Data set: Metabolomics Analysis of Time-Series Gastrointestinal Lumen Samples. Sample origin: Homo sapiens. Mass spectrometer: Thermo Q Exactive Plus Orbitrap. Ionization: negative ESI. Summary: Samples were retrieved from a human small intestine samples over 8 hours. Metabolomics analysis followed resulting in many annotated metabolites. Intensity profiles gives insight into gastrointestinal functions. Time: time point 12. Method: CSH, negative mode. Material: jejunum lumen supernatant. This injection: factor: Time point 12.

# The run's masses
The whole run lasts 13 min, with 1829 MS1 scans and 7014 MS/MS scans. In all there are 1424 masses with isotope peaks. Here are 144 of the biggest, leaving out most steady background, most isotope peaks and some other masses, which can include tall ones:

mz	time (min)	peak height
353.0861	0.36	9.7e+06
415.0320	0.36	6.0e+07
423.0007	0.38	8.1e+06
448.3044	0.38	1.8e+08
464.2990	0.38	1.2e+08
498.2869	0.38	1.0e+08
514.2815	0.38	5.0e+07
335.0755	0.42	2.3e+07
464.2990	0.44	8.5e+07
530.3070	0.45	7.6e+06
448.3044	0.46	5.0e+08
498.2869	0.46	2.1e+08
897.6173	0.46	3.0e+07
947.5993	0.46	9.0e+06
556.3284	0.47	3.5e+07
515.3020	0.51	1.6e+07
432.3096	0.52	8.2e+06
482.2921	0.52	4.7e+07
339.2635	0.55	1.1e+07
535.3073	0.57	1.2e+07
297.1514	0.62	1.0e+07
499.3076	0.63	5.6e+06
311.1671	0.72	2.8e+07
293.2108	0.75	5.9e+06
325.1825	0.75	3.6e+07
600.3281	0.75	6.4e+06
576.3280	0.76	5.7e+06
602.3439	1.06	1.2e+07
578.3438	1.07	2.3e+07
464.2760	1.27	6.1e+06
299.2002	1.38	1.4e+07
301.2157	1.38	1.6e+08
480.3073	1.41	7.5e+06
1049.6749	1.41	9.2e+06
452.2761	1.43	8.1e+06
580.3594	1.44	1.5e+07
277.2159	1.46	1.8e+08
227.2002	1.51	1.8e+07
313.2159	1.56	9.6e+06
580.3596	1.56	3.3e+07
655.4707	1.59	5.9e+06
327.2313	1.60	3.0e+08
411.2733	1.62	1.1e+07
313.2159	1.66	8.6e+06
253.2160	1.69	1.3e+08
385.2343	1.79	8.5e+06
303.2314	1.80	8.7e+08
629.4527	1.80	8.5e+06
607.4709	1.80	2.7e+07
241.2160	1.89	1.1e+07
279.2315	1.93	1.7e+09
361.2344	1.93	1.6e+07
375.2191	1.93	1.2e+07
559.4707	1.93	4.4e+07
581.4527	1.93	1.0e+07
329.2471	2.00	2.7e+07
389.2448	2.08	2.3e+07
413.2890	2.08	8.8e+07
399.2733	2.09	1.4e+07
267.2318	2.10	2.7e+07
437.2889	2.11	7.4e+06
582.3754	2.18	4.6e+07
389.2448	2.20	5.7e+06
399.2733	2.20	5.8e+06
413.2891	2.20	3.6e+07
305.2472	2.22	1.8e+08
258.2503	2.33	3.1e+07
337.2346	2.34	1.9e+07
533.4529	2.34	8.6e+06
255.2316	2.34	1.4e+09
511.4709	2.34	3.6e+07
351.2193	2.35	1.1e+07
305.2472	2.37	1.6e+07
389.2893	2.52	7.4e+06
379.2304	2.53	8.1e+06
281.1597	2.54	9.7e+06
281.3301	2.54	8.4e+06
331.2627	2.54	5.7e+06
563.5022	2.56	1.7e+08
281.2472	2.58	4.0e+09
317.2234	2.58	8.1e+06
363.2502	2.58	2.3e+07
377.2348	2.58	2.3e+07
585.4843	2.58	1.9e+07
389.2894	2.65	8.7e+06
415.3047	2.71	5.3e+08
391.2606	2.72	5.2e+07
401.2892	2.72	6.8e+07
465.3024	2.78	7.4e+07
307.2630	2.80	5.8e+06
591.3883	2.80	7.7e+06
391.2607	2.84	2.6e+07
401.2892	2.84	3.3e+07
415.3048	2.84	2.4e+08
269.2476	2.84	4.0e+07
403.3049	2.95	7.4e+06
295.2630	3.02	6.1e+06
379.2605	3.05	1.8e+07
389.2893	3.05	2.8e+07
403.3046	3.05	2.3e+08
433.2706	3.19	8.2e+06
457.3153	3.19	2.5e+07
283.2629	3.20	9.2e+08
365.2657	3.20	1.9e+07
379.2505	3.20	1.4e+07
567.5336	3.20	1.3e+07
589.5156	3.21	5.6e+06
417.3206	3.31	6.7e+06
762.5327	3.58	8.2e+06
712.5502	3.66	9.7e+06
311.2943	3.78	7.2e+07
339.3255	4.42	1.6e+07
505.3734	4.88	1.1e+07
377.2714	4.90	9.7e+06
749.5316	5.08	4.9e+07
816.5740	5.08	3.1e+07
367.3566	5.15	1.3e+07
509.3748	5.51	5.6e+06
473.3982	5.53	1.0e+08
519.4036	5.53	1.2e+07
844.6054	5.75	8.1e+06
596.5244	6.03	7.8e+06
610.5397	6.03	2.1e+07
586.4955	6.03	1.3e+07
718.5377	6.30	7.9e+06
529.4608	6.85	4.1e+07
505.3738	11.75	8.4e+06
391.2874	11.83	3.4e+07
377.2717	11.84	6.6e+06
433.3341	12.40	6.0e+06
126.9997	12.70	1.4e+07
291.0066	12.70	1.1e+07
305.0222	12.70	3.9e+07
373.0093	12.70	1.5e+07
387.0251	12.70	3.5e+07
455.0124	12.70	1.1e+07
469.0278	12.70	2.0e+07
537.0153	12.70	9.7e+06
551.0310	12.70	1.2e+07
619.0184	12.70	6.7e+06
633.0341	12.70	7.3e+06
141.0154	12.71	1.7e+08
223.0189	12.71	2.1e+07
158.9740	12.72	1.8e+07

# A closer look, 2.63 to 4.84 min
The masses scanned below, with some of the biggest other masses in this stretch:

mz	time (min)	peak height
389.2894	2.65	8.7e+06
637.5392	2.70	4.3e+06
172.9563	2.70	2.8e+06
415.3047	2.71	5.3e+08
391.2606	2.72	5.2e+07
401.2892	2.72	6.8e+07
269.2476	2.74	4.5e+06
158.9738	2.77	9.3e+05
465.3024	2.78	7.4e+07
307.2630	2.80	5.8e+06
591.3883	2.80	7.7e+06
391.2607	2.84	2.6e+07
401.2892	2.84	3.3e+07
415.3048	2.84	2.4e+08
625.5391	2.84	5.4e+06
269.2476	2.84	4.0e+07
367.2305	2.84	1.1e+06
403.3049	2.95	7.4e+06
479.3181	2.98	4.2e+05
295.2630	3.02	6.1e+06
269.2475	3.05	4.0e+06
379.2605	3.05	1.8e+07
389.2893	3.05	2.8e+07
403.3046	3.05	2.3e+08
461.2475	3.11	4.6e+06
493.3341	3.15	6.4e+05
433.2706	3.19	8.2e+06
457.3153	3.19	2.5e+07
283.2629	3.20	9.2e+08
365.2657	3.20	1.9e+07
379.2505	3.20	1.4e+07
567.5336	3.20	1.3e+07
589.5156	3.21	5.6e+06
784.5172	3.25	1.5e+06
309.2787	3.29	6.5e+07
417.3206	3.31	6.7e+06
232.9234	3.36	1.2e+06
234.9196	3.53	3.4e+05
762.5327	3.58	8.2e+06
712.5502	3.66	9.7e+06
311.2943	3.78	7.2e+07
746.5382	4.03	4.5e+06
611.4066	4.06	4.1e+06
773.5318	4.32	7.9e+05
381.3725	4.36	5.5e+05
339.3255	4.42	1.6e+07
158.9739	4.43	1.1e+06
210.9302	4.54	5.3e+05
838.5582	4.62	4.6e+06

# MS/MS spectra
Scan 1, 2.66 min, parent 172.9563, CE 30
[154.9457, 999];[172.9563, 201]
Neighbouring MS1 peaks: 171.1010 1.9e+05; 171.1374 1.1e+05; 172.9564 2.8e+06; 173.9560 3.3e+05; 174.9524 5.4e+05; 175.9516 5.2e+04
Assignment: Ion formula probably C7H3Cl2O-. May be an in-source fragment.

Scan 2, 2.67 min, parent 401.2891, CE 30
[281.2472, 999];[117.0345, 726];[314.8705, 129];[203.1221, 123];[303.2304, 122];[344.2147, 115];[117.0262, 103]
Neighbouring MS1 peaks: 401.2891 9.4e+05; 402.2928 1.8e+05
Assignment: Ion formula C22H41O6-; adduct and structure open. A better scan would help confirm this.
Annotated peaks:
- m/z 281.2472 C18H33O2-
- m/z 117.0345 C8H5O-

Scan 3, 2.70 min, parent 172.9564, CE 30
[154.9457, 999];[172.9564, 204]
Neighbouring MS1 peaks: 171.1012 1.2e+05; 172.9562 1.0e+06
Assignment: Ion formula probably C7H3Cl2O-. May be an in-source fragment.

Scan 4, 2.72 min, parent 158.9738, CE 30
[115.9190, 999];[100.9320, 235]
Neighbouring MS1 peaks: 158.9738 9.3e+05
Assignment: Likely inorganic or metal-containing ion.

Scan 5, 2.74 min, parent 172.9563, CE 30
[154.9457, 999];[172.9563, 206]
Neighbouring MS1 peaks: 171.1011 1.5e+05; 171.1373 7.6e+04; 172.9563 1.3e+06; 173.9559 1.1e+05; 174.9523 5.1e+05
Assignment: Ion formula probably C7H3Cl2O-. May be an in-source fragment.

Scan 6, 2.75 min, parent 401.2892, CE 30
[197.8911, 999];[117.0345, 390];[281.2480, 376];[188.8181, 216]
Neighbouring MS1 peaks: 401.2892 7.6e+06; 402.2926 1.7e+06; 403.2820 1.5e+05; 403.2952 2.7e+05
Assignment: Ion formula C22H41O6-; adduct and structure open. A better scan would help confirm this. Much of the strong signal is not assigned to this ion.

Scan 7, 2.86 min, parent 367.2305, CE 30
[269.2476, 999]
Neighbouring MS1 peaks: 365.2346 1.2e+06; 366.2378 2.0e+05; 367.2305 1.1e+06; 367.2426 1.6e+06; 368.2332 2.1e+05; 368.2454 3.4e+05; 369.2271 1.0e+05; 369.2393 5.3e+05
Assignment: Ranked ion formulas (unconfirmed): C21H35O3S-, score 0.93. Top candidate: [M-H]- of C21H36O3S. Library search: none. The spectrum may be mixed.

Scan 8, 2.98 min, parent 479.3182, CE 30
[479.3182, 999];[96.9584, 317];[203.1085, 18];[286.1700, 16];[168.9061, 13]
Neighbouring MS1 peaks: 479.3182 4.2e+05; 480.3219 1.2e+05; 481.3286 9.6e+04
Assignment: Ion formula probably C28H47O4S-.

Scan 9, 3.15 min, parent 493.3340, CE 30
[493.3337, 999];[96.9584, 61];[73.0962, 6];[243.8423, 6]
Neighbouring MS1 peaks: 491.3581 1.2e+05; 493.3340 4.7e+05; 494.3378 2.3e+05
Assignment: Ion formula probably C29H49O4S-.

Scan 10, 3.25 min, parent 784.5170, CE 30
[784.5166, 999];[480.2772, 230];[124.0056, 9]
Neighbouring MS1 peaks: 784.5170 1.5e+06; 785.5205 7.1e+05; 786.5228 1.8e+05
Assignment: Ion formula probably C46H74NO7S-.
Structure candidates for C46H75NO7S [M-H]-, most likely first:
- CCC=CCC=CCC=CCC=CCCCCCCC(=O)OC1CCC2(C)C(CCC3C2CC(O)C2(C)C(C(C)CCC(=O)NCCS(=O)(=O)O)CCC32)C1, p=0.38
- not listed, p=0.62
Annotated peaks:
- m/z 784.5166 C46H74NO7S- precursor
- m/z 480.2772 C26H42NO5S-

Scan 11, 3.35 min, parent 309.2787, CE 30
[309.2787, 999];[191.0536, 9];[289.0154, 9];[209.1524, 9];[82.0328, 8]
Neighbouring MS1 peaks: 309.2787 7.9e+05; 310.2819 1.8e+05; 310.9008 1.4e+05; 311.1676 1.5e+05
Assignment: Ion formula probably C20H37O2-.

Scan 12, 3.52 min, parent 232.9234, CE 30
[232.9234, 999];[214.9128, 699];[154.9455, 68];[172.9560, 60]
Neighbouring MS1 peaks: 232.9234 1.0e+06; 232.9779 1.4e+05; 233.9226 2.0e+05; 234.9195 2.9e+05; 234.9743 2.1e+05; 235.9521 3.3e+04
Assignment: Likely inorganic or metal-containing ion.

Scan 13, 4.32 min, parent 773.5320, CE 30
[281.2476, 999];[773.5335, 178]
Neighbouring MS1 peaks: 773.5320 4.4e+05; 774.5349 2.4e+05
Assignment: Likely formula C42H79O10P ([M-H]-, ion C42H78O10P-).
Annotated peaks:
- m/z 773.5335 C42H78O10P- precursor
- m/z 281.2476 C18H33O2-

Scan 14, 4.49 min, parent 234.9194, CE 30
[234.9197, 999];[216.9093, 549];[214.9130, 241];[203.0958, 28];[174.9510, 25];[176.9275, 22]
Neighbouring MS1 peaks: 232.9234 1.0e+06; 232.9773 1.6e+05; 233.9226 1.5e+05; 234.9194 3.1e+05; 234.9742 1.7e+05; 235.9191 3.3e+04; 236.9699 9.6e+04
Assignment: Likely inorganic or metal-containing ion. A better scan would help confirm this.

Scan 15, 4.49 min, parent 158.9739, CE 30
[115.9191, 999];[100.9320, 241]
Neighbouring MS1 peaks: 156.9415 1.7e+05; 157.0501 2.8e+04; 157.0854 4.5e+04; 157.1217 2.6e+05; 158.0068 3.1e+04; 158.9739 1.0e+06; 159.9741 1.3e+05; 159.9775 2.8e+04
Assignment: Likely inorganic or metal-containing ion.

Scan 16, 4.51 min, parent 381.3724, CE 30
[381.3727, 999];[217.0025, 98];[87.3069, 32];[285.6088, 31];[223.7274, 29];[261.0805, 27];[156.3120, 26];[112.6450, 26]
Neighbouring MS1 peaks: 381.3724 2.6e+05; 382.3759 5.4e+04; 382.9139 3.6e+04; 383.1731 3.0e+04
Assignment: Ion formula probably C25H49O2-. A better scan would help confirm this.

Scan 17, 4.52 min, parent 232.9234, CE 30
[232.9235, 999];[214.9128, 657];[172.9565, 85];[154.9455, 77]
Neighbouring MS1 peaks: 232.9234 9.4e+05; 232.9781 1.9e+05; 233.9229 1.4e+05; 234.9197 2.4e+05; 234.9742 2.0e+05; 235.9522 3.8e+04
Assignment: Likely inorganic or metal-containing ion.

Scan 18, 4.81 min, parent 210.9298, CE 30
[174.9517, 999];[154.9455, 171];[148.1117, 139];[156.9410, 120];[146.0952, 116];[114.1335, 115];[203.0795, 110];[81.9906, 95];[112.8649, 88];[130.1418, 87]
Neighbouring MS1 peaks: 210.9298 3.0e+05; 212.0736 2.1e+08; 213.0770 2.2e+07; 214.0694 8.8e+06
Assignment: Likely inorganic or metal-containing ion.

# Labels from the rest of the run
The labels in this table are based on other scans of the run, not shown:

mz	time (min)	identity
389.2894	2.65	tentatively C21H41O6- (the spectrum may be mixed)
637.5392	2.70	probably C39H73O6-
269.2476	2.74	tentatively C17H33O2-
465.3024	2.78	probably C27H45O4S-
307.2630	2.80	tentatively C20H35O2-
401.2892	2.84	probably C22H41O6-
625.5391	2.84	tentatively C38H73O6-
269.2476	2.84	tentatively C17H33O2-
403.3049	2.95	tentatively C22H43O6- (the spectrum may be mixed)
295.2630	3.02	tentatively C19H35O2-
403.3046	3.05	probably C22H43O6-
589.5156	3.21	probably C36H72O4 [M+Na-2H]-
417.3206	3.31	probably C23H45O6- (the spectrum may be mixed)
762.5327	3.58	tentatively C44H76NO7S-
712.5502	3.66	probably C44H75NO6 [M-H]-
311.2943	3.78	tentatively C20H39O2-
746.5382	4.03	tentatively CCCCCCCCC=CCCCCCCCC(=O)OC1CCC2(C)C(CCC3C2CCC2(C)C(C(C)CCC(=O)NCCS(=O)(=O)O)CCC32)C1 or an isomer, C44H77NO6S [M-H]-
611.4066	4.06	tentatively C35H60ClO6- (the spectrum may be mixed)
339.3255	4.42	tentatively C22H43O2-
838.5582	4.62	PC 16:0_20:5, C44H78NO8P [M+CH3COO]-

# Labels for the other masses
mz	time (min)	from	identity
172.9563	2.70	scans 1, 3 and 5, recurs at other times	tentatively C7H3Cl2O- (perhaps background, or a peak's tail)
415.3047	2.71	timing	probably [M+CH3COO]- of the molecule that gives 401.2892 (C21H40O4)
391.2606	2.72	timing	probably [M+Cl]- of the molecule that gives 401.2892 (C21H40O4)
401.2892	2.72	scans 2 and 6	probably C22H41O6-, which with 415.3047 and 391.2606 fits [M+HCOO]- of C21H40O4
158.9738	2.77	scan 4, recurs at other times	probably an inorganic or metal-containing ion (perhaps background, or a peak's tail)
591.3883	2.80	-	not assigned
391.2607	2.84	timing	probably [M+Cl]- of the molecule that gives 401.2892 (C21H40O4)
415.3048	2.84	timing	probably [M+CH3COO]- of the molecule that gives 401.2892 (C21H40O4)
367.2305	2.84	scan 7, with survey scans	probably an isotope peak of 365.2350
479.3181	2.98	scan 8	tentatively C28H47O4S-
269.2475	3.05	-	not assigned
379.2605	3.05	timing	probably [M+Cl]- of the molecule that gives 403.3046 (C20H40O4)
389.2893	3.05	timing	probably [M+HCOO]- of the molecule that gives 403.3046 (C20H40O4)
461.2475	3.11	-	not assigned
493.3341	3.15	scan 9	tentatively C29H49O4S-
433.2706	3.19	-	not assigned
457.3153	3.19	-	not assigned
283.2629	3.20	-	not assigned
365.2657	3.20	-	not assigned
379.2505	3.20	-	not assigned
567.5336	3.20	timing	probably [M-H]- of the molecule that gives 589.5156 (C36H72O4)
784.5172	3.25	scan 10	tentatively C46H74NO7S-
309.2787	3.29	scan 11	tentatively C20H37O2-
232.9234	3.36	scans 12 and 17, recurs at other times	probably an inorganic or metal-containing ion (perhaps background, or a peak's tail)
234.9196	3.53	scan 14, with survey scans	probably an isotope peak of 232.9234
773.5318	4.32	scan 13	probably C42H79O10P [M-H]-
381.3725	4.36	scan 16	tentatively C25H49O2-
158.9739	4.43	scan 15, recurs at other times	probably an inorganic or metal-containing ion (perhaps background, or a peak's tail)
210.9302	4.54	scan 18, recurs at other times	probably an inorganic or metal-containing ion (perhaps background, or a peak's tail)

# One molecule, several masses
- At 2.72 min, 3 masses probably come from one molecule, C21H40O4: 401.2892 [M+HCOO]-, 415.3047 [M+CH3COO]- and 391.2606 [M+Cl]-.
- At 2.84 min, 3 masses probably come from one molecule, C21H40O4: 401.2892 [M+HCOO]-, 415.3048 [M+CH3COO]- and 391.2607 [M+Cl]-.
- At 3.05 min, 3 masses probably come from one molecule, C20H40O4: 403.3046 [M+CH3COO]-, 389.2893 [M+HCOO]- and 379.2605 [M+Cl]-.
- At 3.21 min, 2 masses probably come from one molecule, C36H72O4: 589.5156 [M+Na-2H]- and 567.5336 [M-H]-.